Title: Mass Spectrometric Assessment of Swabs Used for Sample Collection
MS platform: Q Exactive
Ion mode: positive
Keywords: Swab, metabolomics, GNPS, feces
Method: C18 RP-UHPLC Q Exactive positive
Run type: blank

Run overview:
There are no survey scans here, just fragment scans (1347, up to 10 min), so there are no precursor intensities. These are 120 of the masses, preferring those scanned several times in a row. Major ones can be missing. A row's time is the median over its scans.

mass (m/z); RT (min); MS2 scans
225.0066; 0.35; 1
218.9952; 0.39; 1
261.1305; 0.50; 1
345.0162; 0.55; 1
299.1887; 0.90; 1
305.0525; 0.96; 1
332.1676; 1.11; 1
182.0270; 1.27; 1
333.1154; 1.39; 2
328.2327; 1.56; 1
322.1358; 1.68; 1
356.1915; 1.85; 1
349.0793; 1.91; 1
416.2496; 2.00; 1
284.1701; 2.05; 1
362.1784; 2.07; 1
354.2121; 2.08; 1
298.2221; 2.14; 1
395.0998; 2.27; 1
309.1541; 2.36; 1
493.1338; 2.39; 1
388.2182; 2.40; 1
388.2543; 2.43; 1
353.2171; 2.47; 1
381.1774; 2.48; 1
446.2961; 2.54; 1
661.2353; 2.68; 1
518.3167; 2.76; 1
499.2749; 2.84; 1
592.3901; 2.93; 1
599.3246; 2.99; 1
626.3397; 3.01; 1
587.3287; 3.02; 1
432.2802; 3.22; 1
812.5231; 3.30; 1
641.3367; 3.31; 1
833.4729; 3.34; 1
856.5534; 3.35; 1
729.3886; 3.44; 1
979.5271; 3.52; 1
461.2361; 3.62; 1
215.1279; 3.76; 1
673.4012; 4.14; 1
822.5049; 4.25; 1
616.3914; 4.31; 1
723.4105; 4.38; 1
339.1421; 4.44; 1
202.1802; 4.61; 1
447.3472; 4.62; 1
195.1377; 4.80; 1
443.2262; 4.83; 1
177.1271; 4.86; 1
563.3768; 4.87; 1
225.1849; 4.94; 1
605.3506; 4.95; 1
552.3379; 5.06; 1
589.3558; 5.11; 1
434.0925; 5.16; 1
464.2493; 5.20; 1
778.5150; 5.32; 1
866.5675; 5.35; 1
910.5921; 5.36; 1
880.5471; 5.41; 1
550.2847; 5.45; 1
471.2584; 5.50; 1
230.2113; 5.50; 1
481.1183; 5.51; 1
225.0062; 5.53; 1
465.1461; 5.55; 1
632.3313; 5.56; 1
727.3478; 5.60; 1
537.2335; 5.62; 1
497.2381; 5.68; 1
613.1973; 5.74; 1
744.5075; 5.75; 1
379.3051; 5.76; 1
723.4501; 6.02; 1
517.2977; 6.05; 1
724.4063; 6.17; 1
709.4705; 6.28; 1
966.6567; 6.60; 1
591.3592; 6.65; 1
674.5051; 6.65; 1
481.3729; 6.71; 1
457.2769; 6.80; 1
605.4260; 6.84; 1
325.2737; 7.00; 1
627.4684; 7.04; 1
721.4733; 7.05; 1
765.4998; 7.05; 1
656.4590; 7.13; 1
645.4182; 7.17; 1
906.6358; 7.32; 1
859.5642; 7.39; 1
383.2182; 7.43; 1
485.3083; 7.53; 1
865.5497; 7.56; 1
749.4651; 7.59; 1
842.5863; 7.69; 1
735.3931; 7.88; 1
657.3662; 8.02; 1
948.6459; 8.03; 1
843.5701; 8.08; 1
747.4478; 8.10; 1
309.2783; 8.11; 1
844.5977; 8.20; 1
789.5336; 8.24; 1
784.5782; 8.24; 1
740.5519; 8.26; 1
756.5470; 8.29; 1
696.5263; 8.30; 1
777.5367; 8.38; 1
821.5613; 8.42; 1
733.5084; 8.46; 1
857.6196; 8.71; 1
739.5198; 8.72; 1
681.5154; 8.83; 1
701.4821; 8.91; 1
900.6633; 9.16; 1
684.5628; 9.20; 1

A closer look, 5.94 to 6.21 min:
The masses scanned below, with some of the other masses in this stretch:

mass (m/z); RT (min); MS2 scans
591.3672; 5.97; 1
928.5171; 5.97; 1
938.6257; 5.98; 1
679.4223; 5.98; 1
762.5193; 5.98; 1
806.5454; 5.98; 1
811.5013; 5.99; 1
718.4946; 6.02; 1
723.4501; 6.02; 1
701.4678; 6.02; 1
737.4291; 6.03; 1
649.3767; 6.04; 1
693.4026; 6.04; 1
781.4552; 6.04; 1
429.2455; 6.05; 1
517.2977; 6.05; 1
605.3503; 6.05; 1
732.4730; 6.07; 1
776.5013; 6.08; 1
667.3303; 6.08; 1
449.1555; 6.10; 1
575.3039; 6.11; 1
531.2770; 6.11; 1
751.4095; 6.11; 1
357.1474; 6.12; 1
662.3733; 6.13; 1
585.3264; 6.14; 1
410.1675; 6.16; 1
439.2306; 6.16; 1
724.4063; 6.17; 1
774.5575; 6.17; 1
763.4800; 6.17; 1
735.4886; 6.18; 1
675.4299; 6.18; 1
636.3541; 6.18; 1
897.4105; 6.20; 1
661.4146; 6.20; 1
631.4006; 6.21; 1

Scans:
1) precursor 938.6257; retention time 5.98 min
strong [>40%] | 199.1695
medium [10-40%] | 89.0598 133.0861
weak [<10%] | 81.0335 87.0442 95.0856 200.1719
Low-mass fragments fit 89.0598 C4H9O2+, 87.0442 C4H7O2+. Possible markers: 89.0598 (polyethylene glycol unit). No confident formula. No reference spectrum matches.

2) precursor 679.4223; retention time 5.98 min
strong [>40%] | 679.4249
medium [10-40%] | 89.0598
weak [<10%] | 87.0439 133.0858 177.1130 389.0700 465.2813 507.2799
Low-mass fragments fit 89.0598 C4H9O2+, 87.0439 C4H7O2+. Possible markers: 89.0598 (polyethylene glycol unit). No confident formula. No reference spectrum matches.

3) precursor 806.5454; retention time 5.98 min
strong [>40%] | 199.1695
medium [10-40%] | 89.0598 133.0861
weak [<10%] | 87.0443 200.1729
Likely CCCCCCCCCC(=O)OCCOCCOCCOCCOCCOCCOCCOCCOCCOCCOCCOCCOCCOCCO (C38H76O16, [M+NH4]+). (p = 0.73). Likely class: Fatty Acyls.
Structure candidates for C38H76O16 [M+NH4]+, most likely first:
- CCCCCCCCCC(=O)OCCOCCOCCOCCOCCOCCOCCOCCOCCOCCOCCOCCOCCOCCO 73%
- other 27%
Peak formulas, by exact mass:
- m/z 199.1695 C12H23O2+ from *CCOC(=O)CCCCCCCCC
- m/z 89.0598 C4H9O2+ from *CCOCCO

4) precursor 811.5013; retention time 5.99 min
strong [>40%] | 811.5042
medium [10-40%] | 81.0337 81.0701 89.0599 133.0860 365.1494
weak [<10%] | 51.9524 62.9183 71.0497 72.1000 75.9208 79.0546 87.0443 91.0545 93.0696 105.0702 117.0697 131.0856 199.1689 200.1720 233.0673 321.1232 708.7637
Appears at about the same time as scan 3, and the two masses fit one molecule, C38H76O16, as [M+NH4]+ there and [M+Na]+ here. [M+Na]+ of C38H76O16; best candidate, uncertain: CCCCCCCCCC(=O)OCCOCCOCCOCCOCCOCCOCCOCCOCCOCCOCCOCCOCCOCCO. (p = 0.68). Likely class: Fatty Acyls. Another ion of the same compound would help confirm this.
Peak formulas, by exact mass:
- m/z 811.5042 C38H76NaO16+ precursor
- m/z 199.1689 C12H23O2+
- m/z 131.0856 C10H11+
- m/z 117.0697 C9H9+
- m/z 105.0702 C8H9+
- m/z 93.0696 C7H9+
- m/z 91.0545 C7H7+
- m/z 89.0599 C4H9O2+
- m/z 87.0443 C4H7O2+
- m/z 81.0701 C6H9+
- m/z 81.0337 C5H5O+
- m/z 79.0546 C6H7+
- m/z 71.0497 C4H7O+

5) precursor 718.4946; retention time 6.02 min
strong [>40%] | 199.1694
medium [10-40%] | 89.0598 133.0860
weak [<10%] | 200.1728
[M+NH4]+ of C34H68O14; best candidate, uncertain: CCCCCCCCCC(=O)OCCOCCOCCOCCOCCOCCOCCOCCOCCOCCOCCOCCO. (p = 0.62). Likely class: Fatty Acyls.
Structure candidates for C34H68O14 [M+NH4]+, most likely first:
- CCCCCCCCCC(=O)OCCOCCOCCOCCOCCOCCOCCOCCOCCOCCOCCOCCO 62%
- other 38%
Peak formulas, by exact mass:
- m/z 199.1694 C12H23O2+
- m/z 89.0598 C4H9O2+

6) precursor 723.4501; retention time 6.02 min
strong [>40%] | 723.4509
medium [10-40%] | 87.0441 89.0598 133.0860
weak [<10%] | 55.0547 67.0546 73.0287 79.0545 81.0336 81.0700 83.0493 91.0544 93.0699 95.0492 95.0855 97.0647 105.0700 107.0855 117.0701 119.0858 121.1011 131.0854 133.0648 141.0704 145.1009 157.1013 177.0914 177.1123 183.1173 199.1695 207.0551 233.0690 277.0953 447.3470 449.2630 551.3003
Appears at about the same time as scan 5, and together they fit one molecule, C34H68O14, as [M+NH4]+ there and [M+Na]+ here. Likely CCCCCCCCCC(=O)OCCOCCOCCOCCOCCOCCOCCOCCOCCOCCOCCOCCO (C34H68O14, [M+Na]+). (p = 0.70). Likely class: Fatty Acyls. Another ion of the same compound would help confirm this.
Peak formulas, by exact mass:
- m/z 723.4509 C34H68NaO14+ precursor
- m/z 199.1695 C12H23O2+ from *CCOC(=O)CCCCCCCCC
- m/z 183.1173 C14H15+
- m/z 177.0914 C11H13O2+
- m/z 157.1013 C12H13+
- m/z 145.1009 C11H13+
- m/z 141.0704 C11H9+
- m/z 133.0648 C9H9O+
- m/z 131.0854 C10H11+
- m/z 121.1011 C9H13+
- m/z 119.0858 C9H11+
- m/z 117.0701 C9H9+
- m/z 107.0855 C8H11+
- m/z 105.0700 C8H9+
- m/z 97.0647 C6H9O+
- m/z 95.0855 C7H11+
- m/z 95.0492 C6H7O+
- m/z 93.0699 C7H9+
- m/z 91.0544 C7H7+
- m/z 89.0598 C4H9O2+ from *CCOCCO
- m/z 87.0441 C4H7O2+
- m/z 83.0493 C5H7O+
- m/z 81.0700 C6H9+
- m/z 81.0336 C5H5O+
- m/z 79.0545 C6H7+
- m/z 73.0287 C3H5O2+
- m/z 67.0546 C5H7+
- m/z 55.0547 C4H7+

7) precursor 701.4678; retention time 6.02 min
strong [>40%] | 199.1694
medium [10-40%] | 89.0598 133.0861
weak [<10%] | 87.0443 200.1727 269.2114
Appears at about the same time as scan 6, and the two masses fit one molecule, C34H68O14, as [M+Na]+ there and [M+H]+ here. Likely CCCCCCCCCC(=O)OCCOCCOCCOCCOCCOCCOCCOCCOCCOCCOCCOCCO (C34H68O14, [M+H]+). (p = 0.74). Likely class: Fatty Acyls.
Structure candidates for C34H68O14 [M+H]+, most likely first:
- CCCCCCCCCC(=O)OCCOCCOCCOCCOCCOCCOCCOCCOCCOCCOCCOCCO 74%
- other 26%
Peak formulas, by exact mass:
- m/z 269.2114 C16H29O3+
- m/z 199.1694 C12H23O2+ from *CCOC(=O)CCCCCCCCC
- m/z 89.0598 C4H9O2+ from *CCOCCO
- m/z 87.0443 C4H7O2+

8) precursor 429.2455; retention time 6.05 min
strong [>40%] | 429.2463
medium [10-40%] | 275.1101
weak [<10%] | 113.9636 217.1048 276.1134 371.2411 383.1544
Likely CCCCCCCCCC(=O)OCCOCCOCCOCCOCC(=O)O (C20H38O8, [M+Na]+). (p = 0.71).
Structure candidates for C20H38O8 [M+Na]+, most likely first:
- CCCCCCCCCC(=O)OCCOCCOCCOCCOCC(=O)O 71%
- other 29%
Peak formulas, by exact mass:
- m/z 429.2463 C20H38NaO8+ precursor
- m/z 371.2411 C18H36NaO6+ (loss of C2H2O2)
- m/z 275.1101 C10H20NaO7+

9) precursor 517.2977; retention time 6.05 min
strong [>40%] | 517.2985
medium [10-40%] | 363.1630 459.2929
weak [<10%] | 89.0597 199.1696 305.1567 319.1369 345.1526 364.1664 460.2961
C24H46NaO10+; most likely C24H46O10 as [M+Na]+. No structure assigned. (p = 0.99). Likely class: Carboxylic acids and derivatives.
Structure candidates for C24H46O10 [M+Na]+, most likely first:
- CCCCCCCCCC(=O)OCCOCCOCCOCCOCCOCCOCC(=O)O 45%
- other 55%
Peak formulas, by exact mass:
- m/z 517.2985 C24H46NaO10+ precursor
- m/z 459.2929 C22H44NaO8+ (loss of C2H2O2)
- m/z 363.1630 C14H28NaO9+
- m/z 345.1526 C14H26NaO8+
- m/z 319.1369 C12H24NaO8+
- m/z 305.1567 C12H26NaO7+
- m/z 199.1696 C12H23O2+
- m/z 89.0597 C4H9O2+

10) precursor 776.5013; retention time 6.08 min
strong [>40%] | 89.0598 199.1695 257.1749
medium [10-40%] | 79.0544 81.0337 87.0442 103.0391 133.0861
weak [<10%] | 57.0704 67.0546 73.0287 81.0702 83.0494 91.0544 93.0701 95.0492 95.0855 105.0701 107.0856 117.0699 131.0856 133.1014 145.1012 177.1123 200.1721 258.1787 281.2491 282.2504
C36H74NO16+; most likely C36H70O16 as [M+NH4]+. No structure assigned. (p = 0.92). Likely class: Carboxylic acids and derivatives.
Structure candidates for C36H70O16 [M+NH4]+, most likely first:
- CCCCCCCCCC(=O)OCCOCCOCCOCCOCCOCCOCCOCCOCCOCCOCCOCCOCC(=O)O 45%
- CCCCCCCCCC(=O)OCCOC(=O)COCCOCCOCCOCCOCCOCCOCCOCCOCCOCCOCCO (in silico) 5%
- other 50%
Peak formulas, by exact mass:
- m/z 257.1749 C14H25O4+
- m/z 199.1695 C12H23O2+
- m/z 145.1012 C11H13+
- m/z 131.0856 C10H11+
- m/z 117.0699 C9H9+
- m/z 107.0856 C8H11+
- m/z 105.0701 C8H9+
- m/z 103.0391 C4H7O3+
- m/z 95.0855 C7H11+
- m/z 95.0492 C6H7O+
- m/z 93.0701 C7H9+
- m/z 91.0544 C7H7+
- m/z 89.0598 C4H9O2+
- m/z 87.0442 C4H7O2+
- m/z 83.0494 C5H7O+
- m/z 81.0702 C6H9+
- m/z 81.0337 C5H5O+
- m/z 79.0544 C6H7+
- m/z 73.0287 C3H5O2+
- m/z 67.0546 C5H7+
- m/z 57.0704 C4H9+

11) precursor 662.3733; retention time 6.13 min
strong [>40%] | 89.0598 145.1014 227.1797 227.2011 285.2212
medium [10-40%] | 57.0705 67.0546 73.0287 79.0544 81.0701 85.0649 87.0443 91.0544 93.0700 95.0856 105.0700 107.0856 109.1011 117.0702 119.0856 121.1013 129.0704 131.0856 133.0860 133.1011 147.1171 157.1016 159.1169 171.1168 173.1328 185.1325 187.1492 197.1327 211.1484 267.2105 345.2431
C32H56NO13+; most likely C32H52O13 as [M+NH4]+. No structure assigned. (p = 0.91).
Peak formulas, by exact mass:
- m/z 345.2431 C22H33O3+
- m/z 285.2212 C20H29O+
- m/z 267.2105 C20H27+
- m/z 227.2011 C14H27O2+
- m/z 227.1797 C17H23+
- m/z 211.1484 C16H19+
- m/z 197.1327 C15H17+
- m/z 187.1492 C14H19+
- m/z 185.1325 C14H17+
- m/z 173.1328 C13H17+
- m/z 171.1168 C13H15+
- m/z 159.1169 C12H15+
- m/z 157.1016 C12H13+
- m/z 147.1171 C11H15+
- m/z 145.1014 C11H13+
- m/z 131.0856 C10H11+
- m/z 129.0704 C10H9+
- m/z 121.1013 C9H13+
- m/z 119.0856 C9H11+
- m/z 117.0702 C9H9+
- m/z 109.1011 C8H13+
- m/z 107.0856 C8H11+
- m/z 105.0700 C8H9+
- m/z 95.0856 C7H11+
- m/z 93.0700 C7H9+
- m/z 91.0544 C7H7+
- m/z 89.0598 C4H9O2+
- m/z 87.0443 C4H7O2+
- m/z 85.0649 C5H9O+
- m/z 81.0701 C6H9+
- m/z 79.0544 C6H7+
- m/z 73.0287 C3H5O2+
- m/z 67.0546 C5H7+
- m/z 57.0705 C4H9+

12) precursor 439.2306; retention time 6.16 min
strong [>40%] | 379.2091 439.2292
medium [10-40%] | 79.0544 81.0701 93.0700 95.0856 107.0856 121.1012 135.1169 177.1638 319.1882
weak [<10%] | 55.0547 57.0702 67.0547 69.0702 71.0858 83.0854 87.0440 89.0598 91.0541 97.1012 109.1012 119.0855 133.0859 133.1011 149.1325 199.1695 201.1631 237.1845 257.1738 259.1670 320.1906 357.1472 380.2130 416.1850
C21H36NaO8+; most likely C21H36O8 as [M+Na]+. No structure assigned. (p = 0.96). Likely class: Carboxylic acids and derivatives.
Peak formulas, by exact mass:
- m/z 439.2292 C21H36NaO8+ precursor
- m/z 379.2091 C19H32NaO6+ (loss of C2H4O2)
- m/z 319.1882 C17H28NaO4+
- m/z 259.1670 C15H24NaO2+
- m/z 201.1631 C15H21+
- m/z 199.1695 C12H23O2+
- m/z 177.1638 C13H21+
- m/z 149.1325 C11H17+
- m/z 135.1169 C10H15+
- m/z 121.1012 C9H13+
- m/z 109.1012 C8H13+
- m/z 107.0856 C8H11+
- m/z 97.1012 C7H13+
- m/z 95.0856 C7H11+
- m/z 93.0700 C7H9+
- m/z 91.0541 C7H7+
- m/z 89.0598 C4H9O2+
- m/z 87.0440 C4H7O2+
- m/z 83.0854 C6H11+
- m/z 81.0701 C6H9+
- m/z 79.0544 C6H7+
- m/z 69.0702 C5H9+
- m/z 67.0547 C5H7+
- m/z 57.0702 C4H9+

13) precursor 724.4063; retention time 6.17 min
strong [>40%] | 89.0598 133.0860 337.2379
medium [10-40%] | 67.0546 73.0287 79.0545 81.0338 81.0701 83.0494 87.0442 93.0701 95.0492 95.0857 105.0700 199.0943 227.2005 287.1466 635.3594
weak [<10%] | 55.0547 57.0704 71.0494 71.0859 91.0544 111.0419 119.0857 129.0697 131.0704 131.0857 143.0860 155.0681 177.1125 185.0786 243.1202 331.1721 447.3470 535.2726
Low-mass fragments fit 131.0857 C10H11+, 131.0704 C6H11O3+, 119.0857 C9H11+, 105.0700 C8H9+, 95.0857 C7H11+, 95.0492 C6H7O+, 93.0701 C7H9+, 91.0544 C7H7+, 89.0598 C4H9O2+, 87.0442 C4H7O2+, 83.0494 C5H7O+, 81.0701 C6H9+, 81.0338 C5H5O+, 79.0545 C6H7+, 73.0287 C3H5O2+, 71.0859 C5H11+, 67.0546 C5H7+, 57.0704 C4H9+. Possible markers: 89.0598 (polyethylene glycol unit). Ranked ion formulas (unconfirmed): C41H58NO10+, score 0.42. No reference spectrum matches.

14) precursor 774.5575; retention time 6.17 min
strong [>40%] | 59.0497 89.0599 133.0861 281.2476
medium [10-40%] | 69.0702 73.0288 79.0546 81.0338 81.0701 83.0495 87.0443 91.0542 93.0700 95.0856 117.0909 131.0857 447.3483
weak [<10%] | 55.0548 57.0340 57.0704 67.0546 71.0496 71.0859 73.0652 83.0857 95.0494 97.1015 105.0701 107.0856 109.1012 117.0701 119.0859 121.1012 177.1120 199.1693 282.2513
Low-mass fragments fit 131.0857 C10H11+, 121.1012 C9H13+, 119.0859 C9H11+, 117.0909 C6H13O2+, 109.1012 C8H13+, 107.0856 C8H11+, 105.0701 C8H9+, 95.0856 C7H11+, 93.0700 C7H9+, 91.0542 C7H7+, 89.0599 C4H9O2+, 87.0443 C4H7O2+, 83.0857 C6H11+, 83.0495 C5H7O+, 81.0701 C6H9+, 81.0338 C5H5O+, 79.0546 C6H7+, 73.0288 C3H5O2+, 69.0702 C5H9+, 67.0546 C5H7+, 59.0497 C3H7O+, 57.0340 C3H5O+. Possible markers: 89.0599 (polyethylene glycol unit). No confident formula. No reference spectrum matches.

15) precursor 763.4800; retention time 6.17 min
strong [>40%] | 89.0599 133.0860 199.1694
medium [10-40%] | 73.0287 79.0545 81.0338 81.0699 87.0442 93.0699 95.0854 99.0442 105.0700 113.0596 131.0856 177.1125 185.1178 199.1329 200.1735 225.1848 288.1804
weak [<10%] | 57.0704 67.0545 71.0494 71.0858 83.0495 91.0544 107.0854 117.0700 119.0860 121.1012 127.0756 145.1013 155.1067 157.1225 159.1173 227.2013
Low-mass fragments fit 159.1173 C12H15+, 155.1067 C9H15O2+, 145.1013 C11H13+, 131.0856 C10H11+, 121.1012 C9H13+, 119.0860 C9H11+, 113.0596 C6H9O2+, 107.0854 C8H11+, 105.0700 C8H9+, 99.0442 C5H7O2+, 95.0854 C7H11+, 93.0699 C7H9+, 91.0544 C7H7+, 89.0599 C4H9O2+, 87.0442 C4H7O2+, 83.0495 C5H7O+, 81.0699 C6H9+, 81.0338 C5H5O+, 79.0545 C6H7+, 73.0287 C3H5O2+, 71.0858 C5H11+, 67.0545 C5H7+, 57.0704 C4H9+. Possible markers: 89.0599 (polyethylene glycol unit). No confident formula. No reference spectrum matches.

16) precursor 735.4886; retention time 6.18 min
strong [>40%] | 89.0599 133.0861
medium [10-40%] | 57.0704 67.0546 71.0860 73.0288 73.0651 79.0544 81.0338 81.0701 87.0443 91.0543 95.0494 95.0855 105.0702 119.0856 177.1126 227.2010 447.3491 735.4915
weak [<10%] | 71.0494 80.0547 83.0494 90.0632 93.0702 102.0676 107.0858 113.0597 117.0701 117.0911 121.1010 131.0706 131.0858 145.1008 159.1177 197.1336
Ranked ion formulas (unconfirmed): C38H71O13+, score 0.67. If right, neutral C38H70O13, [M+H]+. Assuming C38H71O13+: assigned product ions: 227.2010 C14H27O2+, 159.1177 C12H15+, 145.1008 C11H13+, 131.0858 C10H11+, 131.0706 C6H11O3+, 121.1010 C9H13+, 119.0856 C9H11+, 117.0911 C6H13O2+, 117.0701 C9H9+, 113.0597 C6H9O2+, 107.0858 C8H11+, 105.0702 C8H9+, 95.0855 C7H11+, 95.0494 C6H7O+, 93.0702 C7H9+, 91.0543 C7H7+, 89.0599 C4H9O2+, 87.0443 C4H7O2+, 83.0494 C5H7O+, 81.0701 C6H9+, 81.0338 C5H5O+, 79.0544 C6H7+, 73.0651 C4H9O+, 73.0288 C3H5O2+, 71.0860 C5H11+, 71.0494 C4H7O+, 67.0546 C5H7+, 57.0704 C4H9+. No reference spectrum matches.

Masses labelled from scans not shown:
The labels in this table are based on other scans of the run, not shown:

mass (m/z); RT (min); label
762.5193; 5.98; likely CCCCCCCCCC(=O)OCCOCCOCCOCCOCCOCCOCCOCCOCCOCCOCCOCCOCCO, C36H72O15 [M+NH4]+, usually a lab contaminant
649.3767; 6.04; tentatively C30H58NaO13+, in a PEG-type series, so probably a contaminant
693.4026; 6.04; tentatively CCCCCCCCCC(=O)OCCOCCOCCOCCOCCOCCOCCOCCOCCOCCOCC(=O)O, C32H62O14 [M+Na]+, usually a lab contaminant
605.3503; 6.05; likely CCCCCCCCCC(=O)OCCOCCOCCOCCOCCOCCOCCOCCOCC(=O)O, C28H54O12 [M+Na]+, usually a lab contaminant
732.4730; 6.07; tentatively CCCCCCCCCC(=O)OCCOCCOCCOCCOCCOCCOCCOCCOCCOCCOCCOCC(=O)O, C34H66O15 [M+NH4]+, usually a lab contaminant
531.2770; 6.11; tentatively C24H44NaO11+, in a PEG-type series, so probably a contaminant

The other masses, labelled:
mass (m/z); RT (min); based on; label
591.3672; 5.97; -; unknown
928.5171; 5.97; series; likely an ethoxylated polymer, one of a series with steps of C2H4O
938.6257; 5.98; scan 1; unknown
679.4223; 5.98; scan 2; unknown
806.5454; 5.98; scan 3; likely CCCCCCCCCC(=O)OCCOCCOCCOCCOCCOCCOCCOCCOCCOCCOCCOCCOCCOCCO, C38H76O16 [M+NH4]+, usually a lab contaminant
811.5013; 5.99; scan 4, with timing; probably [M+Na]+ of the molecule that gives 806.5454 (C38H76O16), usually a lab contaminant
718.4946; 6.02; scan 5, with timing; probably [M+NH4]+ of the molecule that gives 701.4678 (C34H68O14), usually a lab contaminant
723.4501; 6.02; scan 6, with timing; probably [M+Na]+ of the molecule that gives 701.4678 (C34H68O14), usually a lab contaminant
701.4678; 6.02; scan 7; likely CCCCCCCCCC(=O)OCCOCCOCCOCCOCCOCCOCCOCCOCCOCCOCCOCCO, C34H68O14 [M+H]+, usually a lab contaminant
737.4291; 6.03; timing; probably [M+Na]+ of the molecule that gives 732.4730 (C34H66O15), usually a lab contaminant
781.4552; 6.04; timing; probably [M+Na]+ of the molecule that gives 776.5013 (C36H70O16)
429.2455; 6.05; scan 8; likely CCCCCCCCCC(=O)OCCOCCOCCOCCOCC(=O)O, C20H38O8 [M+Na]+, usually a lab contaminant
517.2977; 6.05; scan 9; probably C24H46O10 [M+Na]+, in a PEG-type series, so probably a contaminant
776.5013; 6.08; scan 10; probably C36H70O16 [M+NH4]+
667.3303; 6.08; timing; probably [M+Na]+ of the molecule that gives 662.3733 (C32H52O13)
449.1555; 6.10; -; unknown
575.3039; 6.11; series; likely an ethoxylated polymer, one of a series with steps of C2H4O
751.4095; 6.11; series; likely an ethoxylated polymer, one of a series with steps of C2H4O
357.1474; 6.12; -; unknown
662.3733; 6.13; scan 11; probably C32H52O13 [M+NH4]+
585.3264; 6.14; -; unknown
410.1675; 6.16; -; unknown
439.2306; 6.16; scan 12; probably C21H36O8 [M+Na]+
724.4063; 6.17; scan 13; unknown
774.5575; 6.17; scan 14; unknown
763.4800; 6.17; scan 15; unknown
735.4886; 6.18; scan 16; unknown
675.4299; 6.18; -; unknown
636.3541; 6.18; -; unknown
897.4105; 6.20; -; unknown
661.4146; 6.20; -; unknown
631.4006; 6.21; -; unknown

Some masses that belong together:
- At 5.98 min, 2 masses probably come from one molecule, likely CCCCCCCCCC(=O)OCCOCCOCCOCCOCCOCCOCCOCCOCCOCCOCCOCCOCCOCCO (C38H76O16), usually a lab contaminant: 806.5454 [M+NH4]+ and 811.5013 [M+Na]+.
- At 6.02 min, 3 masses probably come from one molecule, likely CCCCCCCCCC(=O)OCCOCCOCCOCCOCCOCCOCCOCCOCCOCCOCCOCCO (C34H68O14), usually a lab contaminant: 701.4678 [M+H]+, 723.4501 [M+Na]+ and 718.4946 [M+NH4]+.
- At 6.07 min, 2 masses probably come from one molecule, tentatively CCCCCCCCCC(=O)OCCOCCOCCOCCOCCOCCOCCOCCOCCOCCOCCOCC(=O)O (C34H66O15), usually a lab contaminant: 732.4730 [M+NH4]+ and 737.4291 [M+Na]+.
- At 6.08 min, 2 masses probably come from one molecule, C36H70O16: 776.5013 [M+NH4]+ and 781.4552 [M+Na]+.
- At 6.13 min, 2 masses probably come from one molecule, C32H52O13: 662.3733 [M+NH4]+ and 667.3303 [M+Na]+.